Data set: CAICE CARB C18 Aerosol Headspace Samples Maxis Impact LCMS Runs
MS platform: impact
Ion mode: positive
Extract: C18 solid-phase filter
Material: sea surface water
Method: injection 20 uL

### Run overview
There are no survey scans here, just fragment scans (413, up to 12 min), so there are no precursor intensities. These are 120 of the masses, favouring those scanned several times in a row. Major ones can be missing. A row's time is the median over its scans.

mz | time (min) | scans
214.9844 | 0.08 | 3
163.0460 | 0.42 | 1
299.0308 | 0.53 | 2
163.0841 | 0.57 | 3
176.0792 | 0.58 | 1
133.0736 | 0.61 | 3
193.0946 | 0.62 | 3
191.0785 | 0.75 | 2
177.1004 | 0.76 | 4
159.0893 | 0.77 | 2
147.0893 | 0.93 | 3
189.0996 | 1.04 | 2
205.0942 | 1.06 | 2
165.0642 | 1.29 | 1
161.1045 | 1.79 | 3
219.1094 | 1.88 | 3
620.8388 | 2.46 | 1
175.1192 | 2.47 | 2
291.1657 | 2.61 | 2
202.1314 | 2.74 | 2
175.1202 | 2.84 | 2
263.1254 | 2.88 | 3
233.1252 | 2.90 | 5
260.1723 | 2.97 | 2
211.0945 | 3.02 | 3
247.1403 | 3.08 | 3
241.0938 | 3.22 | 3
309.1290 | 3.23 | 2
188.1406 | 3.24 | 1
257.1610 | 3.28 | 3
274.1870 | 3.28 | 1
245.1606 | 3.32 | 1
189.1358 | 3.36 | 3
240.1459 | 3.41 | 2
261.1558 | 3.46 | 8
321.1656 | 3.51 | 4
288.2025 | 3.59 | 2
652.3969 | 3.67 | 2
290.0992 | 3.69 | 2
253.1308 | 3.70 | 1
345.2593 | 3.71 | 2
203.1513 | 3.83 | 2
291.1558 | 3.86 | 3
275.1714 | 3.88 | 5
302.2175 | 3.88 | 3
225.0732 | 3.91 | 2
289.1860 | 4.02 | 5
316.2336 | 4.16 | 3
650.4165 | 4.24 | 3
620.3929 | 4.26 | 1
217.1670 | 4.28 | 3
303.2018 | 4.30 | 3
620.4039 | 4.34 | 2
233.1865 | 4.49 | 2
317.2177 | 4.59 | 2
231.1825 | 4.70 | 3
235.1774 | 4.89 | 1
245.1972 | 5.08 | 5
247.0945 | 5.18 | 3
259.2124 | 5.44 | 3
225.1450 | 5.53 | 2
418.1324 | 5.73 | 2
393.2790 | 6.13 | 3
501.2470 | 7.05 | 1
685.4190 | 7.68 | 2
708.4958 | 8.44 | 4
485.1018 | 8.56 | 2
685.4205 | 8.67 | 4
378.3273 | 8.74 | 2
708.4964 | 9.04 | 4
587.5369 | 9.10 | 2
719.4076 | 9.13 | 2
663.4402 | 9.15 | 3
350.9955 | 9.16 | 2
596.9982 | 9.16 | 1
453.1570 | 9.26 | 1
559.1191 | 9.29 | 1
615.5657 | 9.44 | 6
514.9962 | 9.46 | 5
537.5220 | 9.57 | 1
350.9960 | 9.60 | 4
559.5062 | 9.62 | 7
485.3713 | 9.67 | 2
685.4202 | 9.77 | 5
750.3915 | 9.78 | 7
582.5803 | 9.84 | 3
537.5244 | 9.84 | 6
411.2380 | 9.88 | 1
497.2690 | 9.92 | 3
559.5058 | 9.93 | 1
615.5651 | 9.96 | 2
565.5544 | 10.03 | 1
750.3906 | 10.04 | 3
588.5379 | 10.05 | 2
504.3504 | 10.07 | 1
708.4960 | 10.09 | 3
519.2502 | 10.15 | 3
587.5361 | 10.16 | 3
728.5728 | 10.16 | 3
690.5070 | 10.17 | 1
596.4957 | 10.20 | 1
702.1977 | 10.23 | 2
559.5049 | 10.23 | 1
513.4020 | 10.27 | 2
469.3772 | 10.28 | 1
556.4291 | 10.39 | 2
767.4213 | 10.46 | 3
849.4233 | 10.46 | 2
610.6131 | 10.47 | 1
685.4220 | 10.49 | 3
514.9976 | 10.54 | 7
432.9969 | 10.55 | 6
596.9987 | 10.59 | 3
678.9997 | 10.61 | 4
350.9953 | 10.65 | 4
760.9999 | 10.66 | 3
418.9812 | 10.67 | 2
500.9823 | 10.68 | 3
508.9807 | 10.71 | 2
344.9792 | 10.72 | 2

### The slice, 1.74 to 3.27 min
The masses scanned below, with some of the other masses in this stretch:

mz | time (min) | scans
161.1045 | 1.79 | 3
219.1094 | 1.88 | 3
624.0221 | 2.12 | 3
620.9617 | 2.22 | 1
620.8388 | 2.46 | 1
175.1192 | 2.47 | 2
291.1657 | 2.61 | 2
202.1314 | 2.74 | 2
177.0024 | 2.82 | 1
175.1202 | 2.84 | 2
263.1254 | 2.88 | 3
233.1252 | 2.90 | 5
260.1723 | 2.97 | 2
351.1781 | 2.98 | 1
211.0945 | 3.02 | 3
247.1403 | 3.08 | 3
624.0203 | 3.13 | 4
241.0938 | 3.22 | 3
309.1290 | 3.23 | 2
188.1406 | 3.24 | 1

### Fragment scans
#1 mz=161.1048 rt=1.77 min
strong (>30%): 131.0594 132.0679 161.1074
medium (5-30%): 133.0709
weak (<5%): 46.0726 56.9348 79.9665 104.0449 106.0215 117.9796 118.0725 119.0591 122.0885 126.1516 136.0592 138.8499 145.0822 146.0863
C10H13N2+; most likely C10H12N2 as [M+H]+. No structure assigned. A better scan would help confirm this. Estimated probability 0.91.
Chance of each structure for C10H12N2 [M+H]+: 2-propyl-1H-benzimidazole, CCCc1nc2ccccc2[nH]1 35%; something else 65%
Annotated peaks: 119.0591 C7H7N2+ (C3H6 lost); 131.0594 C8H7N2+ (C2H6 lost); 161.1074 precursor

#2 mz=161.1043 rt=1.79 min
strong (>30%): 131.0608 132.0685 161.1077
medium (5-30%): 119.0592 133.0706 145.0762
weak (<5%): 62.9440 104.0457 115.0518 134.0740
C10H13N2+; most likely C10H12N2 as [M+H]+. No structure assigned. Estimated probability 0.91.
Chance of each structure for C10H12N2 [M+H]+: 2-propyl-1H-benzimidazole, CCCc1nc2ccccc2[nH]1 24%; something else 76%
Annotated peaks: 119.0592 C7H7N2+ (C3H6 lost); 131.0608 C8H7N2+ (C2H6 lost); 145.0762 C9H9N2+ (CH4 lost); 161.1077 precursor

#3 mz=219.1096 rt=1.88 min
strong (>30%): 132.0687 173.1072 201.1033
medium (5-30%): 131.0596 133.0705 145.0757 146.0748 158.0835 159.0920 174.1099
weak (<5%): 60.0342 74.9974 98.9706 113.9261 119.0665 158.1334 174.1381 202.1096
C12H15N2O2+; most likely C12H14N2O2 as [M+H]+. No structure assigned. Estimated probability 0.86.
Chance of each structure for C12H14N2O2 [M+H]+: 5-(1H-benzimidazol-2-yl)pentanoic acid, O=C(O)CCCCc1nc2ccccc2[nH]1 6%; 3-(1H-benzimidazol-2-yl)-2,2-dimethylpropanoic acid, CC(C)(Cc1nc2ccccc2[nH]1)C(=O)O 5%; something else 89%
Annotated peaks: 131.0596 C8H7N2+ (C4H8O2 lost); 145.0757 C9H9N2+ (C3H6O2 lost); 159.0920 C10H11N2+ (C2H4O2 lost); 173.1072 C11H13N2+ (CH2O2 lost); 201.1033 C12H13N2O+ (H2O lost)

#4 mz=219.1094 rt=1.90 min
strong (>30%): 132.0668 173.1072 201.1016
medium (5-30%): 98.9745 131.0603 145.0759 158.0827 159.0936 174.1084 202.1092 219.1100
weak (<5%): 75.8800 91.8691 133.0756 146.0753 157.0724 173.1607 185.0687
C12H15N2O2+; most likely C12H14N2O2 as [M+H]+. No structure assigned. Estimated probability 0.86.
Chance of each structure for C12H14N2O2 [M+H]+: 5-(1H-benzimidazol-2-yl)pentanoic acid, O=C(O)CCCCc1nc2ccccc2[nH]1 6%; 3-(1H-benzimidazol-2-yl)-2,2-dimethylpropanoic acid, CC(C)(Cc1nc2ccccc2[nH]1)C(=O)O 5%; something else 89%
Annotated peaks: 131.0603 C8H7N2+ (C4H8O2 lost); 133.0756 C8H9N2+ (C4H6O2 lost); 145.0759 C9H9N2+ (C3H6O2 lost); 173.1072 C11H13N2+ (CH2O2 lost); 201.1016 C12H13N2O+ (H2O lost)

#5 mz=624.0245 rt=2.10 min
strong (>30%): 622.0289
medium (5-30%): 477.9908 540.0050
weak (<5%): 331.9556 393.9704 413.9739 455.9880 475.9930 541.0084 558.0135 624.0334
Reads as inorganic or metal-containing ion. A better scan would help confirm this. Estimated probability 0.67.

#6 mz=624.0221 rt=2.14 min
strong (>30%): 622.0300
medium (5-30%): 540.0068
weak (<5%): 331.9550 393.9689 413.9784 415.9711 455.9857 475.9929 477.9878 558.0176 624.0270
Reads as inorganic or metal-containing ion. A better scan would help confirm this. Estimated probability 0.70.

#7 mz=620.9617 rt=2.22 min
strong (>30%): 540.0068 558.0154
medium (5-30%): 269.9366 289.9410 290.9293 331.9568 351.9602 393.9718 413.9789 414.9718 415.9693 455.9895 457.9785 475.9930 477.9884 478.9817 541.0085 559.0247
Reads as inorganic or metal-containing ion. Estimated probability 0.80.

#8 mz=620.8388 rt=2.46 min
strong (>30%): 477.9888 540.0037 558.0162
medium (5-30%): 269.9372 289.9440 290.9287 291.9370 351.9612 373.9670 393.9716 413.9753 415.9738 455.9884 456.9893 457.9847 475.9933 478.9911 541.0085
Reads as inorganic or metal-containing ion. Estimated probability 0.80.

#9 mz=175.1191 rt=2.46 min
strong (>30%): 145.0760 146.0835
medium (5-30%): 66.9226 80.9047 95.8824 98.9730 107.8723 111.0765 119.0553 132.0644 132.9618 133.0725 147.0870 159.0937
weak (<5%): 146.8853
Losses from the precursor: C3H6 to 133.0725. Fragments with one fitting formula: 132.0644 C5H10NO3+. Formula: undetermined. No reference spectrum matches.

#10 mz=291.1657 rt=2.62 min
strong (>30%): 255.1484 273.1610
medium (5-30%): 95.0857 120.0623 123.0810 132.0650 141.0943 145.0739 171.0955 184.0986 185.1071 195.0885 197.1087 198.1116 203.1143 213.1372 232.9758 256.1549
Ion formula probably C16H23N2O3+. A better scan would help confirm this. Estimated probability 0.72.
Annotated peaks: 95.0857 C7H11+; 123.0810 C8H11O+; 132.0650 C5H10NO3+; 184.0986 C9H14NO3+; 185.1071 C12H13N2+; 197.1087 C13H13N2+; 213.1372 C14H17N2+ (C2H6O3 lost); 255.1484 C16H19N2O+ (2 H2O lost); 273.1610 C16H21N2O2+ (H2O lost)

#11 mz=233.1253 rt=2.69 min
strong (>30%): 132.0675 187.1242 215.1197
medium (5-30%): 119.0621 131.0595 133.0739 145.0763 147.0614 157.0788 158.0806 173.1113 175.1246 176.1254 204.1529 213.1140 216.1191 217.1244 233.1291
Tentatively Pirmagrel, O=C(O)CCCCCc1cccc2cncn12 or a related isomer (C13H16N2O2, [M+H]+). Estimated probability 0.60.
Chance of each structure for C13H16N2O2 [M+H]+: Pirmagrel, O=C(O)CCCCCc1cccc2cncn12 48%; something else 52%
Annotated peaks: 119.0621 C7H7N2+; 131.0595 C8H7N2+; 145.0763 C9H9N2+ (C4H8O2 lost); 175.1246 C11H15N2+ (C2H2O2 lost); 187.1242 C12H15N2+ (CH2O2 lost); 215.1197 C13H15N2O+ (H2O lost); 233.1291 precursor

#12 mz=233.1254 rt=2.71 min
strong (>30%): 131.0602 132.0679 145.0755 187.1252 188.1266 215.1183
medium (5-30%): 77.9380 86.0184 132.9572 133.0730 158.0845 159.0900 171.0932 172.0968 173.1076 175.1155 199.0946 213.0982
Tentatively Pirmagrel, O=C(O)CCCCCc1cccc2cncn12 or a related isomer (C13H16N2O2, [M+H]+). Estimated probability 0.58.
Chance of each structure for C13H16N2O2 [M+H]+: Pirmagrel, O=C(O)CCCCCc1cccc2cncn12 47%; something else 53%
Annotated peaks: 131.0602 C8H7N2+; 145.0755 C9H9N2+ (C4H8O2 lost); 159.0900 C10H11N2+ (C3H6O2 lost); 171.0932 C11H11N2+ (C2H6O2 lost); 173.1076 C11H13N2+ (C2H4O2 lost); 187.1252 C12H15N2+ (CH2O2 lost); 215.1183 C13H15N2O+ (H2O lost)

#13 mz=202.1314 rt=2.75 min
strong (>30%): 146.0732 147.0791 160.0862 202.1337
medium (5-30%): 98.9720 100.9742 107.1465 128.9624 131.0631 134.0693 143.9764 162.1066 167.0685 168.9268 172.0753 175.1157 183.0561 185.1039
Composition C12H16N3+; not identified further. A better scan would help confirm this.

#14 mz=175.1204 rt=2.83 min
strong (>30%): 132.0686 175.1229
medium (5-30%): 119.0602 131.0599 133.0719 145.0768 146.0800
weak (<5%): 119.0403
Ion formula probably C11H15N2+. A better scan would help confirm this. Estimated probability 0.58.
Chance of each structure for C11H14N2 [M+H]+: 2-Butyl-1H-benzimidazole, CCCCc1nc2ccccc2[nH]1 44%; something else 56%
Annotated peaks: 119.0602 C7H7N2+ (C4H8 lost); 131.0599 C8H7N2+ (C3H8 lost); 145.0768 C9H9N2+ (C2H6 lost); 175.1229 precursor

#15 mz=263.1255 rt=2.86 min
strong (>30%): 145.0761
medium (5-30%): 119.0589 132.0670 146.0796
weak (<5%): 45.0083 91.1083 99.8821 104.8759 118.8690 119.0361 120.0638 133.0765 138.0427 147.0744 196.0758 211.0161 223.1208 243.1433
Ion formula probably C16H15N4+. A better scan would help confirm this. Estimated probability 0.66.
Chance of each structure for C16H14N4 [M+H]+: 2-[2-(1H-benzimidazol-2-yl)ethyl]-1H-benzimidazole, c1ccc2[nH]c(CCc3nc4ccccc4[nH]3)nc2c1 27%; something else 73%
Annotated peaks: 119.0589 C7H7N2+; 133.0765 C8H9N2+; 145.0761 C9H9N2+

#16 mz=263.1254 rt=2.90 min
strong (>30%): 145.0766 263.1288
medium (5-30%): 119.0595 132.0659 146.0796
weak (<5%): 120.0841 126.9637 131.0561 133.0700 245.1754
C16H15N4+; most likely C16H14N4 as [M+H]+. No structure assigned. Estimated probability 0.89. Likely class: Benzimidazoles. A better scan would help confirm this.
Chance of each structure for C16H14N4 [M+H]+: 2-[2-(1H-benzimidazol-2-yl)ethyl]-1H-benzimidazole, c1ccc2[nH]c(CCc3nc4ccccc4[nH]3)nc2c1 25%; something else 75%
Annotated peaks: 119.0595 C7H7N2+; 145.0766 C9H9N2+; 263.1288 precursor

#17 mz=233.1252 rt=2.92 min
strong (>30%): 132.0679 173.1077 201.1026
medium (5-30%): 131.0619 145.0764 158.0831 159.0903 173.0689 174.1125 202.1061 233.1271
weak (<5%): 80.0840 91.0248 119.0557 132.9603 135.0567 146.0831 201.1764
C13H17N2O2+; most likely C13H16N2O2 as [M+H]+. No structure assigned. Estimated probability 0.83.
Annotated peaks: 131.0619 C8H7N2+; 135.0567 C7H7N2O+ (C6H10O lost); 145.0764 C9H9N2+ (C4H8O2 lost); 159.0903 C10H11N2+ (C3H6O2 lost); 173.0689 C10H9N2O+ (C3H8O lost); 173.1077 C11H13N2+ (C2H4O2 lost); 201.1026 C12H13N2O+ (CH4O lost); 233.1271 precursor

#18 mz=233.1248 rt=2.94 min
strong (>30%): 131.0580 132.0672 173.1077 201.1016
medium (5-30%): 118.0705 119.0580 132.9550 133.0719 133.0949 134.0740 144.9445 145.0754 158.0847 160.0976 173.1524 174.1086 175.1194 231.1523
C13H17N2O2+; most likely C13H16N2O2 as [M+H]+. No structure assigned. A better scan would help confirm this. Estimated probability 0.91.
Chance of each structure for C13H16N2O2 [M+H]+: methyl 5-(1H-benzimidazol-2-yl)pentanoate, COC(=O)CCCCc1nc2ccccc2[nH]1 12%; something else 88%
Annotated peaks: 145.0754 C9H9N2+ (C4H8O2 lost); 173.1077 C11H13N2+ (C2H4O2 lost); 201.1016 C12H13N2O+ (CH4O lost)

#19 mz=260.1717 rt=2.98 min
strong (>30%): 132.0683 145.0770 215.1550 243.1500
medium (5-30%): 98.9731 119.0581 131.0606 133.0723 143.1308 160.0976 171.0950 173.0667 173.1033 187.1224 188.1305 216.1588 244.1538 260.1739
C15H22N3O+; most likely C15H21N3O as [M+H]+. No structure assigned. A better scan would help confirm this. Estimated probability 0.92.
Chance of each structure for C15H21N3O [M+H]+: NC(=O)CCCCCCCc1nc2ccccc2[nH]1 (in silico) 16%; something else 84%
Annotated peaks: 131.0606 C8H7N2+; 145.0770 C9H9N2+; 187.1224 C12H15N2+ (C3H7NO lost); 215.1550 C14H19N2+ (CH3NO lost); 243.1500 C15H19N2O+ (NH3 lost); 260.1739 precursor

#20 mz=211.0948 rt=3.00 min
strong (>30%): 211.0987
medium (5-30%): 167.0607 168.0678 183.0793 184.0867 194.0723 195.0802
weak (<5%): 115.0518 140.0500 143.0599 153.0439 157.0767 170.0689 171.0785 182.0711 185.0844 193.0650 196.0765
Tentatively 2,3-Phenazinediamine, Nc1cc2nc3ccccc3nc2cc1N or a related isomer (C12H10N4, [M+H]+). Estimated probability 0.51. Likely class: Diazanaphthalenes. A better scan would help confirm this.
Chance of each structure for C12H10N4 [M+H]+: 2,3-Phenazinediamine, Nc1cc2nc3ccccc3nc2cc1N 39%; phenazine-2,8-diamine, Nc1ccc2nc3ccc(N)cc3nc2c1 4%; phenazine-2,7-diamine, Nc1ccc2nc3cc(N)ccc3nc2c1 4%; phenazine-1,3-diamine, Nc1cc(N)c2nc3ccccc3nc2c1 3%; something else 50%
Annotated peaks: 140.0500 C10H6N+ (C2H5N3 lost); 143.0599 C9H7N2+ (C3H4N2 lost); 157.0767 C10H9N2+ (C2H2N2 lost); 167.0607 C11H7N2+ (CH4N2 lost); 182.0711 C11H8N3+ (CH3N lost); 184.0867 C11H10N3+ (HCN lost); 185.0844 C10H9N4+ (C2H2 lost); 194.0723 C12H8N3+ (NH3 lost); 211.0987 precursor

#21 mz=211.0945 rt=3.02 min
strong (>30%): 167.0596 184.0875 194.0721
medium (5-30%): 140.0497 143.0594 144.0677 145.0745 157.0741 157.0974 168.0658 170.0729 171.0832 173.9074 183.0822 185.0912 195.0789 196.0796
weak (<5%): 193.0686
Tentatively 2,3-Phenazinediamine, Nc1cc2nc3ccccc3nc2cc1N or a related isomer (C12H10N4, [M+H]+). Estimated probability 0.51. Likely class: Diazanaphthalenes. A better scan would help confirm this.
Chance of each structure for C12H10N4 [M+H]+: 2,3-Phenazinediamine, Nc1cc2nc3ccccc3nc2cc1N 39%; phenazine-2,8-diamine, Nc1ccc2nc3ccc(N)cc3nc2c1 4%; phenazine-2,7-diamine, Nc1ccc2nc3cc(N)ccc3nc2c1 4%; phenazine-1,3-diamine, Nc1cc(N)c2nc3ccccc3nc2c1 3%; something else 50%
Annotated peaks: 140.0497 C10H6N+ (C2H5N3 lost); 143.0594 C9H7N2+ (C3H4N2 lost); 145.0745 C9H9N2+ (C3H2N2 lost); 167.0596 C11H7N2+ (CH4N2 lost); 170.0729 C10H8N3+ (C2H3N lost); 184.0875 C11H10N3+ (HCN lost); 194.0721 C12H8N3+ (NH3 lost)

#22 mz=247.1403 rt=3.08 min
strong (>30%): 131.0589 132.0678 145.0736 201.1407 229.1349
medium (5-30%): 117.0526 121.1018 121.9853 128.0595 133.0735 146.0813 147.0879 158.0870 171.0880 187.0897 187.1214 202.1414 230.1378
Ion formula probably C14H19N2O2+. Estimated probability 0.75.
Annotated peaks: 121.1018 C9H13+; 131.0589 C8H7N2+; 187.1214 C12H15N2+ (C2H4O2 lost); 201.1407 C13H17N2+ (CH2O2 lost); 229.1349 C14H17N2O+ (H2O lost)

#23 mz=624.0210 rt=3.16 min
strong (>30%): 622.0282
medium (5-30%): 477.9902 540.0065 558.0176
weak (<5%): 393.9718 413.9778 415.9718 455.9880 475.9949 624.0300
Reads as inorganic or metal-containing ion. A better scan would help confirm this. Estimated probability 0.75.

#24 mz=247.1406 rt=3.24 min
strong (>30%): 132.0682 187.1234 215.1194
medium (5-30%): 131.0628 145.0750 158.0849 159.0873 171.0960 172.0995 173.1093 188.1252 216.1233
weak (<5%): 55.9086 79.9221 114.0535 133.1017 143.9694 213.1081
Ion formula probably C14H19N2O2+. Estimated probability 0.72.
Annotated peaks: 114.0535 C5H8NO2+; 133.1017 C10H13+; 145.0750 C9H9N2+; 173.1093 C11H13N2+ (C3H6O2 lost); 187.1234 C12H15N2+ (C2H4O2 lost); 215.1194 C13H15N2O+ (CH4O lost)

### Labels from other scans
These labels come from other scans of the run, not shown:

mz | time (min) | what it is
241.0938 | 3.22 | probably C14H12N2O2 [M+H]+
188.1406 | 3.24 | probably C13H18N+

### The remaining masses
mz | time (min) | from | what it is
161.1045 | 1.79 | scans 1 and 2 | probably C10H12N2 [M+H]+
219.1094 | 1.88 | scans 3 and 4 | probably C12H14N2O2 [M+H]+
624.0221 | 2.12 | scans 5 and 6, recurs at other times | probably an inorganic or metal-containing ion (perhaps background, or a peak's tail)
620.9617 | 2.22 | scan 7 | probably an inorganic or metal-containing ion
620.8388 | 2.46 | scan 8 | probably an inorganic or metal-containing ion
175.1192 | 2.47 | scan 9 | unassigned
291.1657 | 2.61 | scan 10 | tentatively C16H23N2O3+
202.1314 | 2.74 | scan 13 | probably C12H16N3+
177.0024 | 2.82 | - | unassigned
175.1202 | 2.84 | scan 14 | tentatively C11H15N2+
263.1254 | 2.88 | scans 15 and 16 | probably C16H14N4 [M+H]+
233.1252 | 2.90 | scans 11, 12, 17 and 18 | tentatively Pirmagrel or an isomer, C13H16N2O2 [M+H]+
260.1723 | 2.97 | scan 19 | probably C15H21N3O [M+H]+
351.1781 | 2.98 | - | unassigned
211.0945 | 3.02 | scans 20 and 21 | tentatively 2,3-Phenazinediamine or an isomer, C12H10N4 [M+H]+
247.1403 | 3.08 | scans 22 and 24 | tentatively C14H19N2O2+
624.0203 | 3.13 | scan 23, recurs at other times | probably an inorganic or metal-containing ion (perhaps background, or a peak's tail)
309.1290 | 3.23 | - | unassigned